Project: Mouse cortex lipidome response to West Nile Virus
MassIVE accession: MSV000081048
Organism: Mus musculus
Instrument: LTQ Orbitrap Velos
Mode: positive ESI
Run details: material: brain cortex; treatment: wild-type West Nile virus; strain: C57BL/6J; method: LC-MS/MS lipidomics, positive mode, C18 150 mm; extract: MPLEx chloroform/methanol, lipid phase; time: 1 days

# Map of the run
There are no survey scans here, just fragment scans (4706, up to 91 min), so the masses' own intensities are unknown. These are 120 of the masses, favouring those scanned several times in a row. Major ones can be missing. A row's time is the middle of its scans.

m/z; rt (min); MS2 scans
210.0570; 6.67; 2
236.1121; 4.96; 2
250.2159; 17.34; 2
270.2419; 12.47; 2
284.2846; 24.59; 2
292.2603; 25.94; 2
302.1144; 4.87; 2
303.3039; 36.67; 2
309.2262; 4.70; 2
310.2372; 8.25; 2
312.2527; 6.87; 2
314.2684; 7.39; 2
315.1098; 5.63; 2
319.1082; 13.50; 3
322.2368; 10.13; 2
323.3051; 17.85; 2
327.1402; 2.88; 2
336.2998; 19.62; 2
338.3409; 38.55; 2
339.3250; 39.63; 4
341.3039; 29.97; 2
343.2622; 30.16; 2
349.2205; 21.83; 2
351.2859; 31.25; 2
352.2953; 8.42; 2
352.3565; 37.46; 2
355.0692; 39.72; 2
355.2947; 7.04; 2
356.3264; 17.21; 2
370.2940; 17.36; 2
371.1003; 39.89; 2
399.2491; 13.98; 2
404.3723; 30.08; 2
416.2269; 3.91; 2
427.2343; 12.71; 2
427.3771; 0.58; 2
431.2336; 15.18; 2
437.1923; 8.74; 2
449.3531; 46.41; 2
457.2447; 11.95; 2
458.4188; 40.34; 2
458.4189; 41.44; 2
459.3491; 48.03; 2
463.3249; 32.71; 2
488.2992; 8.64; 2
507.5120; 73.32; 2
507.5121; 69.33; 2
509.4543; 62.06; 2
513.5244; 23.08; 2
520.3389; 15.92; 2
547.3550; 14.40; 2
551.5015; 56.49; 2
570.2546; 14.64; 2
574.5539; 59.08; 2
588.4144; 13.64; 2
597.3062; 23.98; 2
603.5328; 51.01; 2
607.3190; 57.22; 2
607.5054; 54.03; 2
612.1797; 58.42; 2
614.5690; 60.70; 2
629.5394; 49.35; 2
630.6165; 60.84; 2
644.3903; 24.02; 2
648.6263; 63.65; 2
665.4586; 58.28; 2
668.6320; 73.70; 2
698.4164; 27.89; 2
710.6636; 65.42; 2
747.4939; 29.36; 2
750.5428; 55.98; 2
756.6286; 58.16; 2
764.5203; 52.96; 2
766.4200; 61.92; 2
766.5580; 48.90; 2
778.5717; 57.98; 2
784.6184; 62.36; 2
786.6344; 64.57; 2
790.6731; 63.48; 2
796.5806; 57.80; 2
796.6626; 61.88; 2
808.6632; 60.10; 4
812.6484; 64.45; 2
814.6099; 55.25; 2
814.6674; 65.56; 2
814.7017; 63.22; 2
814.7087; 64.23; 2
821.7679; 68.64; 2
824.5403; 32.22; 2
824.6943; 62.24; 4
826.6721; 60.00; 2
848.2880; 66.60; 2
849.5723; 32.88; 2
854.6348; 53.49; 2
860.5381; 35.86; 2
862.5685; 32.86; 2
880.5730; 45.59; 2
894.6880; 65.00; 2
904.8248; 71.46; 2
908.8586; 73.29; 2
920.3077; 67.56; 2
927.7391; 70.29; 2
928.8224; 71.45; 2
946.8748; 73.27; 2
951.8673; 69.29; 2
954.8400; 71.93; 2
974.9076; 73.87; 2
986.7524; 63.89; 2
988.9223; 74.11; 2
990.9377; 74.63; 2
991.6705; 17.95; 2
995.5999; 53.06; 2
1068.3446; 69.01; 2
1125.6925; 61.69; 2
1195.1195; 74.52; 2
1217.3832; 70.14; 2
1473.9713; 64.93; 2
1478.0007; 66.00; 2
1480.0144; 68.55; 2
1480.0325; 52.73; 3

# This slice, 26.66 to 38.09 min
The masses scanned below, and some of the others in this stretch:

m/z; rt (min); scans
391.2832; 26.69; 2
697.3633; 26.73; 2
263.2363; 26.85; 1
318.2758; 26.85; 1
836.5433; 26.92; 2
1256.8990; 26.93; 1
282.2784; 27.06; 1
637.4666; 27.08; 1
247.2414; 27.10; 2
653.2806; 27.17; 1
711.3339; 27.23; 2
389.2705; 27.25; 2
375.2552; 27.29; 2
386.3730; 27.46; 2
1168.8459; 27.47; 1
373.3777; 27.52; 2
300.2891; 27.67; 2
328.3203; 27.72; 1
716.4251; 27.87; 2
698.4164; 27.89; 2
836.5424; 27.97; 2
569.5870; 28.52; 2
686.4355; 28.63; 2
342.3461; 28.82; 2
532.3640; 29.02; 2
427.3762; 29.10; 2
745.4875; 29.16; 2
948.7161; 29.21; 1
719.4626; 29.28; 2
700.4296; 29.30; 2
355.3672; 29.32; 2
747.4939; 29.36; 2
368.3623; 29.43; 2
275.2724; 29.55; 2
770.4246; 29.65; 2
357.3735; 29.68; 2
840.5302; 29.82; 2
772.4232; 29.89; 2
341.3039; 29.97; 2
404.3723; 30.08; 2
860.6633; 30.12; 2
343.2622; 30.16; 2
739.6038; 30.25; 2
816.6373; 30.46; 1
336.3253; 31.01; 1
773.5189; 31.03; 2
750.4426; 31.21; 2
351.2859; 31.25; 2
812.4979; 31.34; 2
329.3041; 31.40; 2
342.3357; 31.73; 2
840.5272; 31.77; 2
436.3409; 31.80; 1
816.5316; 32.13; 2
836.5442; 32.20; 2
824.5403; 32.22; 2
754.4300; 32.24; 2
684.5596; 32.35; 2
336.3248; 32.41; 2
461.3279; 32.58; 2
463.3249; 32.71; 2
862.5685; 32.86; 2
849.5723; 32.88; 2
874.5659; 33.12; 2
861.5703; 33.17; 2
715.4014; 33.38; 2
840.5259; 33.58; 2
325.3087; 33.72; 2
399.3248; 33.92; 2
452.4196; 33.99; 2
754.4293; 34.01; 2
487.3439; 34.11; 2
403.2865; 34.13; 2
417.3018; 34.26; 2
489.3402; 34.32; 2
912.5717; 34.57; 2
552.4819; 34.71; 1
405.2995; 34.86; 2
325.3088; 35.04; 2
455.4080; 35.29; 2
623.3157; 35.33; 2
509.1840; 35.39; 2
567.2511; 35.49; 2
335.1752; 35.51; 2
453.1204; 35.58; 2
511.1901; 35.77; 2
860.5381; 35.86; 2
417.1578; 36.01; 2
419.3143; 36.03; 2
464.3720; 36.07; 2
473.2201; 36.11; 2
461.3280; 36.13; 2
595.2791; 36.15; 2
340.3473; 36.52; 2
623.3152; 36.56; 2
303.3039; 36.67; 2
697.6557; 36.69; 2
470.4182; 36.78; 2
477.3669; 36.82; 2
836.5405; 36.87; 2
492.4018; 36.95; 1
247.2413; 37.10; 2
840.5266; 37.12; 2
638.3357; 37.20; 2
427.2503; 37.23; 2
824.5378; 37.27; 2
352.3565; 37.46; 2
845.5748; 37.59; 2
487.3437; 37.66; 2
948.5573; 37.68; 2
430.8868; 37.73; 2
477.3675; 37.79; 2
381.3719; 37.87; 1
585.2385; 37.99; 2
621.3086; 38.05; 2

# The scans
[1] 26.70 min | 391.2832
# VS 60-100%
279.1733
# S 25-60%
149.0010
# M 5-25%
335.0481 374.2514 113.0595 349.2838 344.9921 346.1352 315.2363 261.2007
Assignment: Best ion formula, uncertain: C24H39O4+.

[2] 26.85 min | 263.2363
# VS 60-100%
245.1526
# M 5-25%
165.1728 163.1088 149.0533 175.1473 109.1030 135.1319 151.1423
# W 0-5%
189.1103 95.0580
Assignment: Ion formula C18H31O+; adduct and structure open. This scan alone may not settle the call. Some main peaks are unassigned, so the spectrum may be mixed.

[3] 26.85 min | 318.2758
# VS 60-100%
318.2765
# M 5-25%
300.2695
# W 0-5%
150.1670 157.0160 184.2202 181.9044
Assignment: Best ion formula, uncertain: C19H37NNaO+. This scan alone may not settle the call.

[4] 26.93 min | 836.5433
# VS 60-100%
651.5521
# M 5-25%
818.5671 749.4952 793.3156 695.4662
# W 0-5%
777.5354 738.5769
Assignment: Tentatively the lipid PS 40:6 (C46H78NO10P, [M+H]+). This scan alone may not settle the call.
Annotated peaks: 695.4662: C39H68O8P+ (C7H11NO2 lost)

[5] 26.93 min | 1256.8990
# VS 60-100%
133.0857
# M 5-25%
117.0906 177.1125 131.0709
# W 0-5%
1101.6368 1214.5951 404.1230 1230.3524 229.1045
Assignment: Fragments with one fitting formula: 133.0857 C6H13O3+, 131.0709 C6H11O3+.

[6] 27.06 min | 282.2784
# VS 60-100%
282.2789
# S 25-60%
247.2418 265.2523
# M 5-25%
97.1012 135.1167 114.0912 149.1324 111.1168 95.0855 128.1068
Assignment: Tentatively the lipid FA 18:1 amide (C18H35NO, [M+H]+).
Annotated peaks: 95.0855: C7H11+ (C11H25NO lost); 97.1012: C7H13+ (C11H23NO lost); 111.1168: C8H15+ (C10H21NO lost); 114.0912: C6H12NO+ (C12H24 lost); 128.1068: C7H14NO+ (C11H22 lost); 135.1167: C10H15+; 149.1324: C11H17+; 247.2418: C18H31+ (H2O + NH3 lost); 265.2523: C18H33O+ (NH3 lost); 282.2789: C18H36NO+ precursor

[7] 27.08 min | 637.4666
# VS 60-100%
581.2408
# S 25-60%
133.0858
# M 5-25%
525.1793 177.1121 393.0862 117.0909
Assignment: Fragments with one fitting formula: 133.0858 C6H13O3+, 117.0909 C6H13O2+.

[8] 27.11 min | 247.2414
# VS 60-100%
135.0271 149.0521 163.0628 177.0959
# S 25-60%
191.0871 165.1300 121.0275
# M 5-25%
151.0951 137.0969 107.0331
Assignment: Ion formula C18H31+; adduct and structure open. This scan alone may not settle the call. Some main peaks are unassigned, so the spectrum may be mixed.

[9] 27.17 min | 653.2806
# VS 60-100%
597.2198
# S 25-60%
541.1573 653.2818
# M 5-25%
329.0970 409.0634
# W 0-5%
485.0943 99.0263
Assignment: Precursor loses C4H8 to 597.2198. Ranked ion formulas (unconfirmed): C36H42N2NaO8+, score 0.16.

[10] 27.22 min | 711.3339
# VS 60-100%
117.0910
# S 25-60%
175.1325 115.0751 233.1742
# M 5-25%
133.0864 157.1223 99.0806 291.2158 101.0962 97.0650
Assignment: Fragments with one fitting formula: 157.1223 C9H17O2+, 133.0864 C6H13O3+, 117.0910 C6H13O2+, 115.0751 C6H11O2+, 101.0962 C6H13O+, 99.0806 C6H11O+, 97.0650 C6H9O+.

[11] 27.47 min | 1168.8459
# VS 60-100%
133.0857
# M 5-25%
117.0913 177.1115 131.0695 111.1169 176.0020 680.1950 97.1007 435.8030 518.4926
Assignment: C58H122NO21+; most likely C58H118O21 as [M+NH4]+. No structure assigned. Class: Organooxygen compounds.
Possible structures for C58H118O21 [M+NH4]+ (probability): CCCCCCCCCCCCCCCCCCOCCOCCOCCOCCOCCOCCOCCOCCOCCOCCOCCOCCOCCOCCOCCOCCOCCOCCOCCOCCO: 49%; none of these: 51%
Annotated peaks: 97.1007: C7H13+; 111.1169: C8H15+; 117.0913: C6H13O2+; 131.0695: C6H11O3+; 133.0857: C6H13O3+; 177.1115: C8H17O4+; 518.4926: C34H64NO2+

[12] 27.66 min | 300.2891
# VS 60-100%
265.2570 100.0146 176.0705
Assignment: Ion formula C18H38NO2+; adduct and structure open.

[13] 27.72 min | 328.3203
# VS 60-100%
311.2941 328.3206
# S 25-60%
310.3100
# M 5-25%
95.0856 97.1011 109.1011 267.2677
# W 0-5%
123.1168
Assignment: Likely NAE 18:0, CCCCCCCCCCCCCCCCCC(=O)NCCO or a close isomer (C20H41NO2, [M+H]+). Class: Organonitrogen compounds.
Annotated peaks: 95.0856: C7H11+; 97.1011: C7H13+; 109.1011: C8H13+; 123.1168: C9H15+; 267.2677: C18H35O+ (C2H7NO lost); 310.3100: C20H40NO+ (H2O lost); 311.2941: C20H39O2+ (NH3 lost); 328.3206: C20H42NO2+ precursor

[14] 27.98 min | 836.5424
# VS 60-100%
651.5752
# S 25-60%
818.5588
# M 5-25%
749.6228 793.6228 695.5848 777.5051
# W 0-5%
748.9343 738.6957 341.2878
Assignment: Best ion formula, uncertain: C46H79NO10P+. This scan alone may not settle the call.

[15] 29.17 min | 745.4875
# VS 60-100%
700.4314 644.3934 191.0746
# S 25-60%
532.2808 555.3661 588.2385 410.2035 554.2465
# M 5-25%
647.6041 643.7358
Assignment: Precursor loses C2H7N to 700.4314. Ranked ion formulas (unconfirmed): C35H75N2O10P2+, score 0.13.

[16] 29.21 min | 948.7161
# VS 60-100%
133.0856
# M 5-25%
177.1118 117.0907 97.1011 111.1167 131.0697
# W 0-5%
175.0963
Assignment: [M+NH4]+ of C48H98O16; a weak lead is CCCCCCCCCCCCCCCCCCOCCOCCOCCOCCOCCOCCOCCOCCOCCOCCOCCOCCOCCOCCOCCO or something close to it. Class: Organooxygen compounds.
Annotated peaks: 97.1011: C7H13+; 111.1167: C8H15+; 117.0907: C6H13O2+; 131.0697: C6H11O3+; 133.0856: C6H13O3+; 175.0963: C8H15O4+; 177.1118: C8H17O4+

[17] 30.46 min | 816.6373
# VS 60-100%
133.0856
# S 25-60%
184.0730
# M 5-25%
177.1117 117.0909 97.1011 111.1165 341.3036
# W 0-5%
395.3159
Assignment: C42H90NO13+; most likely C42H86O13 as [M+NH4]+. No structure assigned. Class: Organooxygen compounds.
Possible structures for C42H86O13 [M+NH4]+ (probability): CCCCCCCCCCCCCCCCCCOCCOCCOCCOCCOCCOCCOCCOCCOCCOCCOCCOCCO: 49%; none of these: 51%
Annotated peaks: 97.1011: C7H13+; 111.1165: C8H15+; 117.0909: C6H13O2+; 133.0856: C6H13O3+; 177.1117: C8H17O4+; 341.3036: C21H41O3+; 395.3159: C24H43O4+

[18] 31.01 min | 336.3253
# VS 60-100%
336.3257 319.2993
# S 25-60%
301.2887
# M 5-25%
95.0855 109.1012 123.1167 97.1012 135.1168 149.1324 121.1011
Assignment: Ion formula C22H42NO+; adduct and structure open.
Annotated peaks: 95.0855: C7H11+; 97.1012: C7H13+; 109.1012: C8H13+; 121.1011: C9H13+; 123.1167: C9H15+; 135.1168: C10H15+; 149.1324: C11H17+ (C11H25NO lost); 301.2887: C22H37+ (H2O + NH3 lost); 319.2993: C22H39O+ (NH3 lost); 336.3257: C22H42NO+ precursor

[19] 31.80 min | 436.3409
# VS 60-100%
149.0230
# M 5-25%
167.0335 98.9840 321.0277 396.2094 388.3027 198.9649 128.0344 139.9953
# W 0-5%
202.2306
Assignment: Ion formula C26H46NO4+; adduct and structure open. Class: Benzene and substituted derivatives.
Possible structures for C26H42O4 [M+NH4]+ (probability): Dinonyl phthalate, CCCCCCCCCOC(=O)c1ccccc1C(=O)OCCCCCCCCC: 17%; 2-octadecoxycarbonylbenzoic acid, CCCCCCCCCCCCCCCCCCOC(=O)c1ccccc1C(=O)O: 8%; Octyl decyl phthalate, CCCCCCCCCCOC(=O)c1ccccc1C(=O)OCCCCCCCC: 6%; bis(2-ethylheptyl) benzene-1,2-dicarboxylate, CCCCCC(CC)COC(=O)c1ccccc1C(=O)OCC(CC)CCCCC: 5%; 2-(16-methylheptadecan-7-yloxycarbonyl)benzoic acid, CCCCCCC(CCCCCCCCC(C)C)OC(=O)c1ccccc1C(=O)O: 5%; none of these: 59%
Annotated peaks: 149.0230: C8H5O3+; 167.0335: C8H7O4+

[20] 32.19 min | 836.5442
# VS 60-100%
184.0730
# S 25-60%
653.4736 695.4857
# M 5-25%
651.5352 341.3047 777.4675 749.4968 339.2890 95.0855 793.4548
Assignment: [M+H]+ of PS 40:6, C46H78NO10P.
Annotated peaks: 95.0855: C7H11+; 184.0730: C5H15NO4P+; 339.2890: C21H39O3+; 341.3047: C21H41O3+; 651.5352: C43H71O4+ (C3H8NO6P lost); 653.4736: C34H70O9P+ (C12H9NO lost); 777.4675: C43H70O10P+ (C3H9N lost)

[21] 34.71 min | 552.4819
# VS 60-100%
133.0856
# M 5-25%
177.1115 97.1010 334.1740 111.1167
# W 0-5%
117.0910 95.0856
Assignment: [M+NH4]+ of C30H62O7; a weak lead is CCCCCCCCCCCCCCCCCCOCCOCCOCCOCCOCCOCCO or something close to it. Class: Organooxygen compounds.
Annotated peaks: 95.0856: C7H11+; 97.1010: C7H13+; 111.1167: C8H15+; 117.0910: C6H13O2+

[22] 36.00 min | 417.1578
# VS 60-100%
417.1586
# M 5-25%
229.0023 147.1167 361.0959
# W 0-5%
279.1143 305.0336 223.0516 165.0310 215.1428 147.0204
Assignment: C19H31O6P2+; most likely C19H30O6P2 as [M+H]+. No structure assigned.
Possible structures for C19H30O6P2 [M+H]+ (probability): CC(C)(C)c1ccc(OP2OCC3(COP(O)OC3)CO2)c(C(C)(C)C)c1: 50%; none of these: 50%
Annotated peaks: 147.0204: C5H8O3P+; 147.1167: C11H15+; 215.1428: C15H19O+; 223.0516: C11H12O3P+ (C8H19O3P lost); 229.0023: C5H11O6P2+ (C14H20 lost); 279.1143: C15H20O3P+ (C4H11O3P lost); 305.0336: C11H15O6P2+ (C8H16 lost); 361.0959: C15H23O6P2+ (C4H8 lost); 417.1586: C19H31O6P2+ precursor

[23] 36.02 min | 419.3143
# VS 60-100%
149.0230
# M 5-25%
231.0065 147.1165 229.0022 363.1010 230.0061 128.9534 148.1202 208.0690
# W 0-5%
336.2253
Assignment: [M+H]+ of C26H42O4; a weak lead is Diisononyl phthalate, CC(C)CCCCCCOC(=O)c1ccccc1C(=O)OCCCCCCC(C)C or something close to it. Class: Benzene and substituted derivatives.
Possible structures for C26H42O4 [M+H]+ (probability): Diisononyl phthalate, CC(C)CCCCCCOC(=O)c1ccccc1C(=O)OCCCCCCC(C)C: 37%; Octyl decyl phthalate, CCCCCCCCCCOC(=O)c1ccccc1C(=O)OCCCCCCCC: 6%; 2-(2,15-dimethylhexadecan-8-yloxycarbonyl)benzoic acid, CC(C)CCCCCCC(CCCCCC(C)C)OC(=O)c1ccccc1C(=O)O: 3%; 2-(16-methylheptadecoxycarbonyl)benzoic acid, CC(C)CCCCCCCCCCCCCCCOC(=O)c1ccccc1C(=O)O: 3%; none of these: 51%
Annotated peaks: 147.1165: C11H15+; 149.0230: C8H5O3+

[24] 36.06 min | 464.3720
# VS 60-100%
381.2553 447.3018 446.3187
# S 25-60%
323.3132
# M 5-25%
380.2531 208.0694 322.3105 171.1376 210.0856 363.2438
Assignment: Ion formula C28H50NO4+; adduct and structure open. This scan alone may not settle the call. Some main peaks are unassigned, so the spectrum may be mixed.

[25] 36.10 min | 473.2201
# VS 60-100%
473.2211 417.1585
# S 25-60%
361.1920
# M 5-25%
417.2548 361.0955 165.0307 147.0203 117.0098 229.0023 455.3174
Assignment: Precursor loses C4H8 to 417.1585.

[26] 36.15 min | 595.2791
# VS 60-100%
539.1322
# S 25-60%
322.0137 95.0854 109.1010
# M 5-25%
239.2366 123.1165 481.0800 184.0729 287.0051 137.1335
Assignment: Fragments with one fitting formula: 123.1165 C9H15+, 109.1010 C8H13+, 95.0854 C7H11+.

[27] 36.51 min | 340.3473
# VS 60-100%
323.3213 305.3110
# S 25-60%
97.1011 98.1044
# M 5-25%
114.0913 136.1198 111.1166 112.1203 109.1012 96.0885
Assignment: Best ion formula, uncertain: C22H44NO+. The selected precursor is its M+2 isotope peak.

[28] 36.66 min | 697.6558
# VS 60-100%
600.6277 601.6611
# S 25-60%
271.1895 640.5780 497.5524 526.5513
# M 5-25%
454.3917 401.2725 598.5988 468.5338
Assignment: Best ion formula, uncertain: C44H86N2NaO2+. Another ion of the same compound would help confirm this.

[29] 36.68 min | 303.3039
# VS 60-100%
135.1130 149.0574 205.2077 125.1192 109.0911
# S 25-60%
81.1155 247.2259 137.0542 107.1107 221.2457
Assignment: Ion formula C22H39+; adduct and structure open. This scan alone may not settle the call. Some main peaks are unassigned, so the spectrum may be mixed.

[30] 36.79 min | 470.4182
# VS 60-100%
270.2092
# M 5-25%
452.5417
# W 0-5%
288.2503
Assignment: Best ion formula, uncertain: C28H56NO4+. Some main peaks are unassigned, so the spectrum may be mixed.

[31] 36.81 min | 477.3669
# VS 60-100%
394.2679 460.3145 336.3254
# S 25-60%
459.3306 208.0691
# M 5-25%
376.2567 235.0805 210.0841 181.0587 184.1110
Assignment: Best ion formula, uncertain: C28H49N2O4+. Another ion of the same compound would help confirm this.

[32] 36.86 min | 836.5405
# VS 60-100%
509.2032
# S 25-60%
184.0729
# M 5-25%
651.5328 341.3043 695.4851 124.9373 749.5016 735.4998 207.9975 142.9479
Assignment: Ion formula C46H79NO10P+; adduct and structure open. Some main peaks are unassigned, so the spectrum may be mixed.

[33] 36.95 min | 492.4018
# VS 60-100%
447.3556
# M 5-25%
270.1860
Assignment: Best ion formula, uncertain: C28H55NNaO4+. Another ion of the same compound would help confirm this. Some main peaks are unassigned, so the spectrum may be mixed.

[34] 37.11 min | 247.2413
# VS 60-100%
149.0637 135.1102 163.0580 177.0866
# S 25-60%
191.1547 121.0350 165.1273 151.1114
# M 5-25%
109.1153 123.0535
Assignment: Ion formula C18H31+; adduct and structure open. This scan alone may not settle the call. Some main peaks are unassigned, so the spectrum may be mixed.

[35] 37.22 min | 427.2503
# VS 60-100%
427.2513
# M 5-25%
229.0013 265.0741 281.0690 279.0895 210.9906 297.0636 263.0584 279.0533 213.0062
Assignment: Unassigned.

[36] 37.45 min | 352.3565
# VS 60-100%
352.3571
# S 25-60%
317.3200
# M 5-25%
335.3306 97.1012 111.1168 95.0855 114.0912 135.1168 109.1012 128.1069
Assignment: Tentatively the lipid FA 23:1 amide (C23H45NO, [M+H]+).
Annotated peaks: 95.0855: C7H11+; 97.1012: C7H13+; 109.1012: C8H13+; 111.1168: C8H15+; 114.0912: C6H12NO+; 128.1069: C7H14NO+; 135.1168: C10H15+; 317.3200: C23H41+ (H2O + NH3 lost); 335.3306: C23H43O+ (NH3 lost); 352.3571: C23H46NO+ precursor

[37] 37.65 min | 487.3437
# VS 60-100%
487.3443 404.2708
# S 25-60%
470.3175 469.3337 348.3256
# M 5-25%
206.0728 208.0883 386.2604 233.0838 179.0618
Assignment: Precursor loses NH3 to 470.3175, H2O to 469.3337. Ranked ion formulas (unconfirmed): C30H48ClN2O+, score 0.53. Top candidate: [M+H]+ of C30H47ClN2O. If C30H48ClN2O+: fragment formulas: 470.3175 C30H45ClNO+, 469.3337 C30H46ClN2+, 404.2708 C25H39ClNO+, 386.2604 C25H37ClN+, 348.3256 C23H42NO+, 233.0838 C13H14ClN2+, 208.0883 C12H15ClN+, 206.0728 C12H13ClN+, 179.0618 C11H12Cl+.

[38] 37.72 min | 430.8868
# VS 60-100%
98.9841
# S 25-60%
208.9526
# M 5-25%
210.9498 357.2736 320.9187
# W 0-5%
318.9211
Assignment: Likely inorganic or metal-containing ion.

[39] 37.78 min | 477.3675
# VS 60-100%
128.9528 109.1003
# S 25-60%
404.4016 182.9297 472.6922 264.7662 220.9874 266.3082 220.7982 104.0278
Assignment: Best ion formula, uncertain: C28H49N2O4+. This scan alone may not settle the call.

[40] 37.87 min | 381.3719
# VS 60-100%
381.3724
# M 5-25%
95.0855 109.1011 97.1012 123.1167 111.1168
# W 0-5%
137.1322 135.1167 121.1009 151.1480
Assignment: C25H49O2+; most likely C25H48O2 as [M+H]+. No structure assigned.
Annotated peaks: 95.0855: C7H11+; 97.1012: C7H13+; 109.1011: C8H13+; 111.1168: C8H15+; 121.1009: C9H13+; 123.1167: C9H15+; 135.1167: C10H15+; 137.1322: C10H17+; 151.1480: C11H19+; 381.3724: C25H49O2+ precursor

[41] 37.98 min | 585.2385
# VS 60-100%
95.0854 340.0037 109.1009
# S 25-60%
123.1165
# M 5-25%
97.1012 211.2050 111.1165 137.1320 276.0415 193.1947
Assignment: Fragments with one fitting formula: 137.1320 C10H17+, 123.1165 C9H15+, 111.1165 C8H15+, 109.1009 C8H13+, 97.1012 C7H13+, 95.0854 C7H11+.

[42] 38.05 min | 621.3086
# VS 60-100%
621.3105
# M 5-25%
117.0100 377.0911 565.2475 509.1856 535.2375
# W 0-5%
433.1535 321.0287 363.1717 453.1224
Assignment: C33H51O7P2+; most likely C33H50O7P2 as [M+H]+. No structure assigned. This scan alone may not settle the call.
Possible structures for C33H50O7P2 [M+H]+ (probability): CC(C)(C)c1ccc(OP2OCC3(CO2)COP(=O)(Oc2ccc(C(C)(C)C)cc2C(C)(C)C)OC3)c(C(C)(C)C)c1: 26%; CC(C)(C)c1ccc(OP2(=O)OCC3(CO2)COP(=O)(c2ccc(C(C)(C)C)cc2C(C)(C)C)OC3)c(C(C)(C)C)c1 (in silico): 3%; none of these: 71%
Annotated peaks: 321.0287: C11H15O7P2+; 363.1717: C20H28O4P+; 377.0911: C15H23O7P2+; 433.1535: C19H31O7P2+ (C14H20 lost); 453.1224: C21H27O7P2+ (C12H24 lost); 509.1856: C25H35O7P2+ (C8H16 lost); 535.2375: C28H41O6P2+ (C5H10O lost); 565.2475: C29H43O7P2+ (C4H8 lost); 621.3105: C33H51O7P2+ precursor

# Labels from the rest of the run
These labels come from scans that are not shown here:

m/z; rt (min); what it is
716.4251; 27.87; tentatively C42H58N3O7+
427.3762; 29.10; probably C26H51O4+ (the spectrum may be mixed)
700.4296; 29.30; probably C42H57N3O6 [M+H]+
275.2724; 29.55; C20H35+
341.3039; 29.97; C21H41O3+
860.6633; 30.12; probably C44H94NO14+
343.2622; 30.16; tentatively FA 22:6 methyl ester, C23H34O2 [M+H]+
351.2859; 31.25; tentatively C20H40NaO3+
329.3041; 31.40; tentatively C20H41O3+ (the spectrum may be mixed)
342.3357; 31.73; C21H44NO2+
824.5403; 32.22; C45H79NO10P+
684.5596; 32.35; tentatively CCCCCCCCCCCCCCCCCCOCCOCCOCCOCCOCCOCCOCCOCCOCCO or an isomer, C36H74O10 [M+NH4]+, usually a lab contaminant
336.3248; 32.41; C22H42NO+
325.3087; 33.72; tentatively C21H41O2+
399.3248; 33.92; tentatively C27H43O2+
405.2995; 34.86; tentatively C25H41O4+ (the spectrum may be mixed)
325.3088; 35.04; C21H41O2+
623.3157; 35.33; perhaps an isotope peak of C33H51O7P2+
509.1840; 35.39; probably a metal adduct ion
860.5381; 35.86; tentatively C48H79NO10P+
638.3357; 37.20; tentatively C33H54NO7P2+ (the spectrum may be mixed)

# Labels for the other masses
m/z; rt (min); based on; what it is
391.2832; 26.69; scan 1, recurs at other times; tentatively C24H39O4+ (perhaps background, or a peak's tail)
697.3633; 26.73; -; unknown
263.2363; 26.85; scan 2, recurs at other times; probably C18H31O+ (the spectrum may be mixed) (perhaps background, or a peak's tail)
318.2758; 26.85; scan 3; tentatively C19H37NNaO+
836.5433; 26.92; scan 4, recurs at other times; tentatively PS 40:6, C46H78NO10P [M+H]+ (perhaps background, or a peak's tail)
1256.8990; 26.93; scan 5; unknown
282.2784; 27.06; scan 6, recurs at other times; tentatively FA 18:1 amide, C18H35NO [M+H]+, usually a lab contaminant (perhaps background, or a peak's tail)
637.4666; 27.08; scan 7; unknown
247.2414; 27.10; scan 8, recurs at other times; probably C18H31+ (the spectrum may be mixed) (perhaps background, or a peak's tail)
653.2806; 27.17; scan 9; unknown
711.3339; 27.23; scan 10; unknown
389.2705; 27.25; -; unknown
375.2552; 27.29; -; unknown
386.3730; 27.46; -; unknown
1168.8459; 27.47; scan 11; probably C58H118O21 [M+NH4]+
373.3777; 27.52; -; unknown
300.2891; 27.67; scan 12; probably C18H38NO2+
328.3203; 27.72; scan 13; likely NAE 18:0 or an isomer, C20H41NO2 [M+H]+
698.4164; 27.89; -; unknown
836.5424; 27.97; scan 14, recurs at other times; tentatively C46H79NO10P+ (perhaps background, or a peak's tail)
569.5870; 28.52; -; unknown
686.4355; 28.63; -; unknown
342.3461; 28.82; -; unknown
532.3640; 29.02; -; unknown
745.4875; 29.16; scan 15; unknown
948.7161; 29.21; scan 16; tentatively CCCCCCCCCCCCCCCCCCOCCOCCOCCOCCOCCOCCOCCOCCOCCOCCOCCOCCOCCOCCOCCO or an isomer, C48H98O16 [M+NH4]+, usually a lab contaminant
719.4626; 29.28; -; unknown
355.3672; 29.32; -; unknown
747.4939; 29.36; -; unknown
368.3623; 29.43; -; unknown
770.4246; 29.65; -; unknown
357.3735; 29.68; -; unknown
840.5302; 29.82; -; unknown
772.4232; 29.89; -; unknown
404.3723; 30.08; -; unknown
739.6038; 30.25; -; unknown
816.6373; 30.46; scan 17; probably C42H86O13 [M+NH4]+
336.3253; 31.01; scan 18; C22H42NO+
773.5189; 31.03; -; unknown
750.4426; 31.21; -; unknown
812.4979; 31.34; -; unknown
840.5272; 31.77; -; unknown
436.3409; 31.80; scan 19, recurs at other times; C26H46NO4+ (perhaps background, or a peak's tail)
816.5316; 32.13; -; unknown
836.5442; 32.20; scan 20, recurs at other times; PS 40:6, C46H78NO10P [M+H]+ (perhaps background, or a peak's tail)
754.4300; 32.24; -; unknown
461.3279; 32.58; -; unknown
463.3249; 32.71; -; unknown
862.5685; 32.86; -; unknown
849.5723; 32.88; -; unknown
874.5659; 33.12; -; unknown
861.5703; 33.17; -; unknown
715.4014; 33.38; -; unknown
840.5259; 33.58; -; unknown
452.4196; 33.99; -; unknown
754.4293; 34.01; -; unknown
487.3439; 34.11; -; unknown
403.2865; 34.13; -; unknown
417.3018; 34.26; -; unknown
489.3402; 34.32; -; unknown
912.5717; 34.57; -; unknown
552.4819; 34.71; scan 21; tentatively CCCCCCCCCCCCCCCCCCOCCOCCOCCOCCOCCOCCO or an isomer, C30H62O7 [M+NH4]+, usually a lab contaminant
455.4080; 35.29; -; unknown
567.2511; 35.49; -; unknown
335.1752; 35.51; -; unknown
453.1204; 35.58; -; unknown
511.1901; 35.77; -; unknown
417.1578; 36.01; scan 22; probably C19H30O6P2 [M+H]+
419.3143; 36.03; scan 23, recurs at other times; tentatively Diisononyl phthalate or an isomer, C26H42O4 [M+H]+, usually a lab contaminant (perhaps background, or a peak's tail)
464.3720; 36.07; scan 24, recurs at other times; probably C28H50NO4+ (the spectrum may be mixed) (perhaps background, or a peak's tail)
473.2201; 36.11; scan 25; unknown
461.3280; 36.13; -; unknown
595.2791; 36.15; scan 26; unknown
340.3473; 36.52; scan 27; perhaps an isotope peak of C22H44NO+
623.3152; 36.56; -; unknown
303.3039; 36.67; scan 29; probably C22H39+ (the spectrum may be mixed)
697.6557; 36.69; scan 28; tentatively C44H86N2NaO2+
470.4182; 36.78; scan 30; tentatively C28H56NO4+ (the spectrum may be mixed)
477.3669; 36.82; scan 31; tentatively C28H49N2O4+
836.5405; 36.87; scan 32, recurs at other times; probably C46H79NO10P+ (the spectrum may be mixed) (perhaps background, or a peak's tail)
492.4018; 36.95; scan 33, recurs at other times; tentatively C28H55NNaO4+ (the spectrum may be mixed) (perhaps background, or a peak's tail)
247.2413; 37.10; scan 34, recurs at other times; probably C18H31+ (the spectrum may be mixed) (perhaps background, or a peak's tail)
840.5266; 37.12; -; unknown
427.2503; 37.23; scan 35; unknown
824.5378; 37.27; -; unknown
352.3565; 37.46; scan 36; tentatively FA 23:1 amide, C23H45NO [M+H]+, usually a lab contaminant
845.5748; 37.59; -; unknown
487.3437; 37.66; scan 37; unknown
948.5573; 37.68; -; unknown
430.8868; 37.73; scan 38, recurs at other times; probably an inorganic or metal-containing ion (perhaps background, or a peak's tail)
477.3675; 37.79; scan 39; tentatively C28H49N2O4+
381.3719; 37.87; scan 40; probably C25H48O2 [M+H]+
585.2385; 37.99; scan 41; unknown
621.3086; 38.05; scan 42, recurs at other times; probably C33H50O7P2 [M+H]+ (perhaps background, or a peak's tail)